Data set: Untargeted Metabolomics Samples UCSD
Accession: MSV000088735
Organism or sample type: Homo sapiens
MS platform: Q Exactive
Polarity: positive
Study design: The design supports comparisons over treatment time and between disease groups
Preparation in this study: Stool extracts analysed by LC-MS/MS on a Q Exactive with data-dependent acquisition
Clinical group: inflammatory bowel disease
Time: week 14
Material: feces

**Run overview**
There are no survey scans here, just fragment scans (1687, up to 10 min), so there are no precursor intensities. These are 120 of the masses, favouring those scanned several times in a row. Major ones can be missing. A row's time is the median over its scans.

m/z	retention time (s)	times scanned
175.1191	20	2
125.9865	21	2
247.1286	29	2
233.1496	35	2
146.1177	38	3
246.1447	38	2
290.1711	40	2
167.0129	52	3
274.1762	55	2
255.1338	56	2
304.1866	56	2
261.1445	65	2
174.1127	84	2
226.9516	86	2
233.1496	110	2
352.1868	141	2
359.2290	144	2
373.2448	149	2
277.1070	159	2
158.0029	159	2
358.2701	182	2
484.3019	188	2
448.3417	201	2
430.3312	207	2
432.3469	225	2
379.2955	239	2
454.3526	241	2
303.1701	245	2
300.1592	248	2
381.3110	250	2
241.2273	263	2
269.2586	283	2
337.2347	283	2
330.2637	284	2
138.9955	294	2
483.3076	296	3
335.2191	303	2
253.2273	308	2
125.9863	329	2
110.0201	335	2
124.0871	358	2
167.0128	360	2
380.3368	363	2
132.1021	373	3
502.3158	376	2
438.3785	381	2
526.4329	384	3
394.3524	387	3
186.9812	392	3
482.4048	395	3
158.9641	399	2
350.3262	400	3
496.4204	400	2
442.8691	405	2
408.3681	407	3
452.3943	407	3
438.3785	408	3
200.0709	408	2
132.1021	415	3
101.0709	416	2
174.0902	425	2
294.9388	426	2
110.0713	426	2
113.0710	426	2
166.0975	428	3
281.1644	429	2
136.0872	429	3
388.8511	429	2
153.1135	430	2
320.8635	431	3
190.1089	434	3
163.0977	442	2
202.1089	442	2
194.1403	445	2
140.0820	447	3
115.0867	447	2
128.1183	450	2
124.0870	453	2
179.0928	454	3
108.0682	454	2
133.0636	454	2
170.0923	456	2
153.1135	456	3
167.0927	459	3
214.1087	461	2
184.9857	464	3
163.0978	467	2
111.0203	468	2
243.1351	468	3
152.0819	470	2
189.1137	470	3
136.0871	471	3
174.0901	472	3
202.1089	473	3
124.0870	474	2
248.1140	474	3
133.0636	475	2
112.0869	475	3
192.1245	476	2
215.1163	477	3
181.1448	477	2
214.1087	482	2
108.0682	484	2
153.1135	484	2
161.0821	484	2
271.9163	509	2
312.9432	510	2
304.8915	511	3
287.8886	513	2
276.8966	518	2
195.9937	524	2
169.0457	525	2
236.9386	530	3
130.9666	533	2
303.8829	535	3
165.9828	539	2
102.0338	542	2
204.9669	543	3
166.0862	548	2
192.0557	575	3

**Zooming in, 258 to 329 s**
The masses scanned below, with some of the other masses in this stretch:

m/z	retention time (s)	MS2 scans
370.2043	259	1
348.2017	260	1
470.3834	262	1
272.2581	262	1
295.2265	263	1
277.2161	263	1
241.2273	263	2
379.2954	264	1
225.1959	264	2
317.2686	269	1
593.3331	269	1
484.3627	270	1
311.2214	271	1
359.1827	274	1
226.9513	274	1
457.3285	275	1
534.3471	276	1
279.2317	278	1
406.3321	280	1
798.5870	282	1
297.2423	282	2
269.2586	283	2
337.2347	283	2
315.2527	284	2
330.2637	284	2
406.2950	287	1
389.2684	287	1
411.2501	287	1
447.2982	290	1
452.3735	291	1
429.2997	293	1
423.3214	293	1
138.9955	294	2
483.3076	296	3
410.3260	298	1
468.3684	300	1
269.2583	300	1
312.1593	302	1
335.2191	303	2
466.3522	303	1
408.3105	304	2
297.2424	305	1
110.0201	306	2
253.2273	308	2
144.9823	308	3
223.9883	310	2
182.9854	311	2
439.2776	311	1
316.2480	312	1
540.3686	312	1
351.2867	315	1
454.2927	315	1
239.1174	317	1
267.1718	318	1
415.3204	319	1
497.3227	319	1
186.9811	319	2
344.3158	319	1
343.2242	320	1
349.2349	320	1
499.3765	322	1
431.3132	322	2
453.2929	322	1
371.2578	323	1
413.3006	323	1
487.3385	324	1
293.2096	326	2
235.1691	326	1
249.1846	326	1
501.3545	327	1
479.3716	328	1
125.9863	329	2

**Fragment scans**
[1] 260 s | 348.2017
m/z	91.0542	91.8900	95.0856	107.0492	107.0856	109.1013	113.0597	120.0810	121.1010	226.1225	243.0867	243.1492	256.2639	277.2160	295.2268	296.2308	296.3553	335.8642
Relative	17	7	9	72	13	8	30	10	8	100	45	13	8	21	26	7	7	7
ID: Ion formula C16H30NO7+; adduct and structure open. A better scan would help confirm this. Much of the strong signal is not assigned to this ion.

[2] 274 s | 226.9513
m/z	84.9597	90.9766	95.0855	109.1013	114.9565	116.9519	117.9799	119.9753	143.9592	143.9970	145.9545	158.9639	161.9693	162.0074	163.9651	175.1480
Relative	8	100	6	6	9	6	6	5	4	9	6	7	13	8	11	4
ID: Reads as salt cluster ion. Estimated probability 0.80.

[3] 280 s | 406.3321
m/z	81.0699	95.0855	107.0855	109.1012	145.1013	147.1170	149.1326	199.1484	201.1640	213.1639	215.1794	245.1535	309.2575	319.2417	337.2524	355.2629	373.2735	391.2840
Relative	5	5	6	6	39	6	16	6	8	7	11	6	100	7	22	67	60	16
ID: Ion formula probably C25H44NO3+. Estimated probability 0.54.
Assigned peaks:
  309.2575 C23H33+
  215.1794 C16H23+ loss of C9H21NO3
  213.1639 C16H21+
  201.1640 C15H21+
  199.1484 C15H19+
  149.1326 C11H17+
  147.1170 C11H15+
  145.1013 C11H13+
  109.1012 C8H13+
  107.0855 C8H11+
  95.0855 C7H11+
  81.0699 C6H9+

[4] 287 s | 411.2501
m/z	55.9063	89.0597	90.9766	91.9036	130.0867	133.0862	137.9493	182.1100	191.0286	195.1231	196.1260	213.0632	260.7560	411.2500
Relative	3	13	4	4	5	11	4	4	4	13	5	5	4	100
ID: Ion formula probably C24H36NaO4+. A better scan would help confirm this.

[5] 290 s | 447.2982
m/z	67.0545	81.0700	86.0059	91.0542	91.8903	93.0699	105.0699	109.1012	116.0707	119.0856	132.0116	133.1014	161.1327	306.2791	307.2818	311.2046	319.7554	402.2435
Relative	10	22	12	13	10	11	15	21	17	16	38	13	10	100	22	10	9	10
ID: Mass differences fit C2H8NO4P to 306.2791. Low-mass fragments fit 161.1327 C12H17+, 133.1014 C10H13+, 119.0856 C9H11+, 116.0707 C5H10NO2+, 109.1012 C8H13+, 105.0699 C8H9+, 93.0699 C7H9+, 91.0542 C7H7+, 81.0700 C6H9+, 67.0545 C5H7+. Formula: undetermined. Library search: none.

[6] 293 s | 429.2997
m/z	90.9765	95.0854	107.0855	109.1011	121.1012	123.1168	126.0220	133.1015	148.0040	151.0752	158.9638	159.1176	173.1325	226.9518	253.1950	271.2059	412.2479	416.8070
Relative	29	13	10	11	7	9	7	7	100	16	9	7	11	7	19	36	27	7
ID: Ion formula probably C27H41O4+. Much of the strong signal is not assigned to this ion.

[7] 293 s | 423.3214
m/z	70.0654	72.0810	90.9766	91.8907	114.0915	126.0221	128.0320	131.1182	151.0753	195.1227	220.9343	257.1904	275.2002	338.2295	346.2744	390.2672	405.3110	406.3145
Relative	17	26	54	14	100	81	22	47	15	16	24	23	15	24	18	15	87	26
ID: Ion formula probably C24H43N2O4+. Estimated probability 0.81.
Assigned peaks:
  405.3110 C24H41N2O3+ loss of H2O
  346.2744 C22H36NO2+ loss of C2H7NO2
  275.2002 C18H27O2+ loss of C6H16N2O2
  151.0753 C9H11O2+
  131.1182 C6H15N2O+
  114.0915 C6H12NO+
  72.0810 C4H10N+
  70.0654 C4H8N+

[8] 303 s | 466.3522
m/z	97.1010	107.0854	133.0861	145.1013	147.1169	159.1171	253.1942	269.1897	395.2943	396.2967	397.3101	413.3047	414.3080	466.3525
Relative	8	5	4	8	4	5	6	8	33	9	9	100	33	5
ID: C27H48NO5+; most likely C27H44O5 as [M+NH4]+. No structure assigned. Estimated probability 0.89.
Assigned peaks:
  466.3525 precursor
  413.3047 C27H41O3+ loss of 2 H2O + NH3
  395.2943 C27H39O2+
  159.1171 C12H15+
  147.1169 C11H15+
  145.1013 C11H13+
  107.0854 C8H11+
  97.1010 C7H13+
Ranked candidates for C27H44O5 [M+NH4]+:
  7beta,12alpha-Dihydroxy-3-oxo-5beta-cholestan-26-oic acid, CC(CCCC(C)C1CCC2C3C(O)CC4CC(=O)CCC4(C)C3CC(O)C12C)C(=O)O 0.13
  not listed 0.87

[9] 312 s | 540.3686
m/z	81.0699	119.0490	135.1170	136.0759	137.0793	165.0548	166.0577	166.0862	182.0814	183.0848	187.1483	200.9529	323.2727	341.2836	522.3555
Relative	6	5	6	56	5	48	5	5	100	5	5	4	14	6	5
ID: Level 3: related to the [M+H-H2O]+ ion of Tyr-CDCA, CC(CCC(=O)NC(Cc1ccc(O)cc1)C(=O)O)C1CCC2C3C(O)CC4CC(O)CCC4(C)C3CCC12C, with +H2 (+2.0157 Da). Ion formula C33H50NO5+. Reads as two more hydrogens (a reduced form). The scaffold is a hypothesis.
Assigned peaks:
  341.2836 C24H37O+ loss of C9H13NO4
  323.2727 C24H35+
  187.1483 C14H19+
  182.0814 C9H12NO3+
  165.0548 C9H9O3+
  136.0759 C8H10NO+
  135.1170 C10H15+
  119.0490 C8H7O+
  81.0699 C6H9+

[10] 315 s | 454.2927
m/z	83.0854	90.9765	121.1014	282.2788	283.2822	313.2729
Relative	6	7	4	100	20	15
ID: Likely the lipid LPE 16:0 (C21H44NO7P, [M+H]+). Estimated probability 0.83.
Assigned peaks:
  313.2729 C19H37O3+ loss of C2H8NO4P
  282.2788 C18H36NO+ loss of C3H9O6P
  121.1014 C9H13+
  83.0854 C6H11+

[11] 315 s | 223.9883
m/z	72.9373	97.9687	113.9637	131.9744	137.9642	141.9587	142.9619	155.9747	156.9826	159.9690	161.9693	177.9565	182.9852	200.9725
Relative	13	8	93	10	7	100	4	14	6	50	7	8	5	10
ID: Reads as inorganic or metal-containing ion. Estimated probability 0.80.

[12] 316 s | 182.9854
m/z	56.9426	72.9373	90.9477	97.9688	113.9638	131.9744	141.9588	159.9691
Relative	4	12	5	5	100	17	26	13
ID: Reads as inorganic or metal-containing ion. Estimated probability 0.80.

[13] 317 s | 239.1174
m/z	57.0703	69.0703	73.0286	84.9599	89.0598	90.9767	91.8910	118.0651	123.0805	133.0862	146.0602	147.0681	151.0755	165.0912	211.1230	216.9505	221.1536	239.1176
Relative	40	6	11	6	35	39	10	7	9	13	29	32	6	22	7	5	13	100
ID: Ion formula probably C15H15N2O+. This spectrum alone may not be enough to confirm it.

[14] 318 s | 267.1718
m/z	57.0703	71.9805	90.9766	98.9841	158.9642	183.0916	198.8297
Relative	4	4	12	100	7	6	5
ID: [M+H]+ of C12H27O4P; best candidate, uncertain: Tributyl phosphate, CCCCOP(=O)(OCCCC)OCCCC. A better scan would help confirm this. Estimated probability 0.69.
Assigned peaks:
  98.9841 H4O4P+ loss of C12H24
  57.0703 C4H9+
Ranked candidates for C12H27O4P [M+H]+:
  Tributyl phosphate, CCCCOP(=O)(OCCCC)OCCCC 0.69
  Triisobutyl phosphate, CC(C)COP(=O)(OCC(C)C)OCC(C)C 0.05
  not listed 0.26

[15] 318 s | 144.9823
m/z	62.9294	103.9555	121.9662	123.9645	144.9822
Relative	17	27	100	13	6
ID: Reads as inorganic or metal-containing ion. Estimated probability 0.80.

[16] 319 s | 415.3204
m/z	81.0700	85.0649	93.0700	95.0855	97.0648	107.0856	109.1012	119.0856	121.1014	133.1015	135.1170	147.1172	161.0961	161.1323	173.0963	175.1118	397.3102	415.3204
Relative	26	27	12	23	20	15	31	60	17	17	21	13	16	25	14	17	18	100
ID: Ion formula C27H43O3+; adduct and structure open. Estimated probability 1.00.
Assigned peaks:
  415.3204 precursor
  397.3102 C27H41O2+ loss of H2O
  175.1118 C12H15O+
  173.0963 C12H13O+
  161.1323 C12H17+
  161.0961 C11H13O+
  147.1172 C11H15+
  135.1170 C10H15+
  133.1015 C10H13+
  121.1014 C9H13+
  119.0856 C9H11+
  109.1012 C8H13+
  107.0856 C8H11+
  97.0648 C6H9O+
  95.0855 C7H11+
  93.0700 C7H9+
  85.0649 C5H9O+
  81.0700 C6H9+

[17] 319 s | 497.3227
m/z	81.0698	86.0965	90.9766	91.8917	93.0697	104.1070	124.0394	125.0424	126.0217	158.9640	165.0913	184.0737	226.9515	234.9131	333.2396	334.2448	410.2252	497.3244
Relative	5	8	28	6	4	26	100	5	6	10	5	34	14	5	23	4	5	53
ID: Low-mass fragments fit 165.0913 C10H13O2+, 124.0394 C6H6NO2+, 104.1070 C5H14NO+, 86.0965 C5H12N+. Often a marker: 104.1070 (choline); isomers are possible. Formula: undetermined. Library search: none.

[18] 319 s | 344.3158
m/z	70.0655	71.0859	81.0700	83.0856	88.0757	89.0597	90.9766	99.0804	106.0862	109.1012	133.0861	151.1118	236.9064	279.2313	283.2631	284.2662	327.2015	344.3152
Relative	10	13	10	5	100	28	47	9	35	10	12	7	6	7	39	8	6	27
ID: Tentatively N,N-bis(2-hydroxyethyl)hexadecanamide, CCCCCCCCCCCCCCCC(=O)N(CCO)CCO or a related isomer (C20H41NO3, [M+H]+). A better scan would help confirm this. Estimated probability 0.52.
Assigned peaks:
  344.3152 precursor
  283.2631 C18H35O2+ loss of C2H7NO
  151.1118 C10H15O+
  109.1012 C8H13+
  106.0862 C4H12NO2+
  99.0804 C6H11O+
  88.0757 C4H10NO+
  83.0856 C6H11+
  81.0700 C6H9+
  71.0859 C5H11+
  70.0655 C4H8N+

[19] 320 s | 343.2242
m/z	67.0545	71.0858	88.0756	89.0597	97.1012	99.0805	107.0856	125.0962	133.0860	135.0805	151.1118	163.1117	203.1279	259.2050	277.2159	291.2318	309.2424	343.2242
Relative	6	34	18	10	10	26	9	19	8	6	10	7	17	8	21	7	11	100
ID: Ion formula probably C20H32NaO3+. A better scan would help confirm this. Estimated probability 0.61.
Assigned peaks:
  343.2242 precursor
  291.2318 C19H31O2+ loss of CHNaO
  277.2159 C18H29O2+ loss of C2H3NaO
  259.2050 C18H27O+ loss of C2H5NaO2
  163.1117 C11H15O+ loss of C9H17NaO2
  151.1118 C10H15O+ loss of C10H17NaO2
  135.0805 C9H11O+
  125.0962 C8H13O+
  107.0856 C8H11+
  99.0805 C6H11O+
  97.1012 C7H13+
  71.0858 C5H11+
  67.0545 C5H7+
Ranked candidates for C20H32O3 [M+Na]+:
  vigulariol, C=C1CCC(C(C)C)C2C1C1CC(C)(O)C3CCC(C)(O3)C2O1 0.11
  C=C1CCC(C(C)C)C2C1C1CC3(C)OC(C)(CCC3O)C2O1 0.03
  not listed 0.86

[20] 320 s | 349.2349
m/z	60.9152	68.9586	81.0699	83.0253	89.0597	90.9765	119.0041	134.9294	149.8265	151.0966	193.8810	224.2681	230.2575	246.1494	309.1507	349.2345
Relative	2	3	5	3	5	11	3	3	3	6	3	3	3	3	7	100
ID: Ion formula C19H34NaO4+; adduct and structure open. Another ion of the same compound would help confirm this.

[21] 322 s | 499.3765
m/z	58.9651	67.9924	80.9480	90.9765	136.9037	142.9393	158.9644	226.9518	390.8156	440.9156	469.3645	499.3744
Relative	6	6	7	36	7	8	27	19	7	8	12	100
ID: Ion formula probably C30H52NaO4+. A better scan would help confirm this.

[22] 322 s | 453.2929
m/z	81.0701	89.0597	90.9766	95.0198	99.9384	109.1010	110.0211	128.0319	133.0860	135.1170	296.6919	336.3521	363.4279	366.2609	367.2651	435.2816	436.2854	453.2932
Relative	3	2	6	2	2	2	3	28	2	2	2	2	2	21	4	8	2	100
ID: C22H42N2NaO6+; most likely C22H42N2O6 as [M+Na]+. No structure assigned. Estimated probability 0.92. Likely class: Carboxylic acids and derivatives.
Assigned peaks:
  453.2932 precursor
  366.2609 C19H37NNaO4+ loss of C3H5NO2
  135.1170 C10H15+
  128.0319 C3H7NNaO3+
  110.0211 C3H5NNaO2+
  109.1010 C8H13+
  81.0701 C6H9+

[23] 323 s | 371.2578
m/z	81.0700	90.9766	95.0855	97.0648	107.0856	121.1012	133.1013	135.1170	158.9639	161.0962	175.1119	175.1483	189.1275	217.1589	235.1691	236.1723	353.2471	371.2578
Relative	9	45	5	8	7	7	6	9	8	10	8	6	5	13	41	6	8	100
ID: Ion formula C24H35O3+; adduct and structure open. Estimated probability 1.00.
Assigned peaks:
  371.2578 precursor
  353.2471 C24H33O2+ loss of H2O
  235.1691 C15H23O2+ loss of C9H12O
  217.1589 C15H21O+ loss of C9H14O2
  189.1275 C13H17O+ loss of C11H18O2
  175.1483 C13H19+ loss of C11H16O3
  175.1119 C12H15O+ loss of C12H20O2
  161.0962 C11H13O+
  135.1170 C10H15+
  133.1013 C10H13+
  121.1012 C9H13+
  107.0856 C8H11+
  97.0648 C6H9O+
  95.0855 C7H11+
  81.0700 C6H9+

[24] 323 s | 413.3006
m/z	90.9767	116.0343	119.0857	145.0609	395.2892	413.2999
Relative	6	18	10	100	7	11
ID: Ion formula probably C22H41N2O5+. Another ion of the same compound would help confirm this. Estimated probability 0.87.
Assigned peaks:
  413.2999 precursor
  145.0609 C5H9N2O3+
  119.0857 C9H11+
  116.0343 C4H6NO3+

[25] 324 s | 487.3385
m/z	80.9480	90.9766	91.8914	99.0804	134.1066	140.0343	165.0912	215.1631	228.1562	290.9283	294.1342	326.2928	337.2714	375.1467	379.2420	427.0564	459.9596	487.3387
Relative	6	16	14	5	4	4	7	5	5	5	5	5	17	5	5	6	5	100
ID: Low-mass fragments fit 165.0912 C10H13O2+, 140.0343 C6H6NO3+, 99.0804 C6H11O+. Formula: undetermined. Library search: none.

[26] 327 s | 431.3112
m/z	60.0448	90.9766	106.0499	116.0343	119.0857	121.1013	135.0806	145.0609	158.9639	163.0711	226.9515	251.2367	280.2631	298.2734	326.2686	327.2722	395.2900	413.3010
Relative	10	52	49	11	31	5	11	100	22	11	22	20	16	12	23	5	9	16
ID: C22H43N2O6+; most likely C22H42N2O6 as [M+H]+. No structure assigned. Estimated probability 0.96.
Assigned peaks:
  413.3010 C22H41N2O5+ loss of H2O
  395.2900 C22H39N2O4+ loss of 2 H2O
  326.2686 C19H36NO3+ loss of C3H7NO3
  298.2734 C18H36NO2+ loss of C4H7NO4
  280.2631 C18H34NO+ loss of C4H9NO5
  251.2367 C17H31O+ loss of C5H12N2O5
  163.0711 C5H11N2O4+
  145.0609 C5H9N2O3+
  135.0806 C9H11O+
  121.1013 C9H13+
  119.0857 C9H11+
  116.0343 C4H6NO3+
  106.0499 C3H8NO3+
  60.0448 C2H6NO+

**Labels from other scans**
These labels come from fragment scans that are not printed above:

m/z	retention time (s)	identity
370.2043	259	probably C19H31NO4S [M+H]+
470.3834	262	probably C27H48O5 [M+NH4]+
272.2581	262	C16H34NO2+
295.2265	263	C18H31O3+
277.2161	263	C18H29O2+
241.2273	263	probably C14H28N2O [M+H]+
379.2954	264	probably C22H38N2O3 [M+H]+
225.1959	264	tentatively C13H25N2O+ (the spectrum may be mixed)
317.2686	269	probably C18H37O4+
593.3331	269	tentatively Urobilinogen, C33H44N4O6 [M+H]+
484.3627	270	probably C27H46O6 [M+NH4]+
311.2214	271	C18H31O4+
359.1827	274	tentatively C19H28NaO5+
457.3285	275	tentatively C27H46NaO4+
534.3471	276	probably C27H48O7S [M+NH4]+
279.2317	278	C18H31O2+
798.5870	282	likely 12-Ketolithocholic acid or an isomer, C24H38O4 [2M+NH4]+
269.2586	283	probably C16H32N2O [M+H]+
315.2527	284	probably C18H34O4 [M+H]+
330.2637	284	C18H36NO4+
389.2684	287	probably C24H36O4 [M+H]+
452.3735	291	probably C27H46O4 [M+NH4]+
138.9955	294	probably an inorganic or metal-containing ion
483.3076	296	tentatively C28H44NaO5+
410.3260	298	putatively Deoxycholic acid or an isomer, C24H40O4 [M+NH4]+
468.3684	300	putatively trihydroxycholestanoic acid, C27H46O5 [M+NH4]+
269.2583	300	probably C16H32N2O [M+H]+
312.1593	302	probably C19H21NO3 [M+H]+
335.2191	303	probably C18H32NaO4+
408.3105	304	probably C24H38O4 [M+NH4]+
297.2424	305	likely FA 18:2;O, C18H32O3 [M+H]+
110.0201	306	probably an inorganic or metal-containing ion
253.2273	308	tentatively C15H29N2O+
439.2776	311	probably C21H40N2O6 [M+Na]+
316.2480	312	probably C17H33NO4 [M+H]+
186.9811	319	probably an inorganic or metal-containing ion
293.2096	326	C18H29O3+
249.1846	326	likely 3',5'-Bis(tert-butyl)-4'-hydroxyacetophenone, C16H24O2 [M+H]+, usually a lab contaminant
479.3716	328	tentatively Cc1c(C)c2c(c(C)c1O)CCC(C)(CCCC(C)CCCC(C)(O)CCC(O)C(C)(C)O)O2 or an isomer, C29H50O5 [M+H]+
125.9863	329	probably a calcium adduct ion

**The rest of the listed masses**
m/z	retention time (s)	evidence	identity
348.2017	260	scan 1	probably C16H30NO7+ (the spectrum may be mixed)
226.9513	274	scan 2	probably a salt cluster ion
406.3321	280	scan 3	tentatively C25H44NO3+
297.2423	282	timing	probably [M+H-H2O]+ of the molecule that gives 315.2527 (C18H34O4)
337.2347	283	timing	probably [M+Na]+ of the molecule that gives 315.2527 (C18H34O4)
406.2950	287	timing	probably [M+NH4]+ of the molecule that gives 389.2684 (C24H36O4)
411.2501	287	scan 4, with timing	probably [M+Na]+ of the molecule that gives 389.2684 (C24H36O4)
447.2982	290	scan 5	unknown
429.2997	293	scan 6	tentatively C27H41O4+ (the spectrum may be mixed)
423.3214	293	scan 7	tentatively C24H43N2O4+
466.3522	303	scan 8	probably C27H44O5 [M+NH4]+
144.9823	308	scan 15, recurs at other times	probably an inorganic or metal-containing ion (perhaps background, or a peak's tail)
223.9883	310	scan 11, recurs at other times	probably an inorganic or metal-containing ion (perhaps background, or a peak's tail)
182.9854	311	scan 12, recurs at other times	probably an inorganic or metal-containing ion (perhaps background, or a peak's tail)
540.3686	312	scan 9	C33H50NO5+
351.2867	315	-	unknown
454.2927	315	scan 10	likely LPE 16:0, C21H44NO7P [M+H]+
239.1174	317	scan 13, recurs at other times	tentatively C15H15N2O+ (perhaps background, or a peak's tail)
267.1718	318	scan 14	tentatively Tributyl phosphate, C12H27O4P [M+H]+, usually a lab contaminant
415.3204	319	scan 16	C27H43O3+
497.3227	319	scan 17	unknown
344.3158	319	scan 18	tentatively N,N-bis(2-hydroxyethyl)hexadecanamide or an isomer, C20H41NO3 [M+H]+, usually a lab contaminant
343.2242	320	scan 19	tentatively C20H32NaO3+
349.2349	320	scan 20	probably C19H34NaO4+
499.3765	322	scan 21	tentatively C30H52NaO4+
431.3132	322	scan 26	probably C22H42N2O6 [M+H]+
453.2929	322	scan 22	probably C22H42N2O6 [M+Na]+
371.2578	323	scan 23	C24H35O3+
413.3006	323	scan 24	tentatively C22H41N2O5+
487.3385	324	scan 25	unknown
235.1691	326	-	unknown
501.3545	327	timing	probably [M+Na]+ of the molecule that gives 479.3716 (C29H50O5)

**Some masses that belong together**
- At 284 s, 3 masses probably come from one molecule, C18H34O4: 315.2527 [M+H]+, 337.2347 [M+Na]+ and 297.2423 [M+H-H2O]+.
- At 287 s, 3 masses probably come from one molecule, C24H36O4: 389.2684 [M+H]+, 411.2501 [M+Na]+ and 406.2950 [M+NH4]+.
- At 328 s, 2 masses probably come from one molecule, tentatively Cc1c(C)c2c(c(C)c1O)CCC(C)(CCCC(C)CCCC(C)(O)CCC(O)C(C)(C)O)O2 or an isomer (C29H50O5): 479.3716 [M+H]+ and 501.3545 [M+Na]+.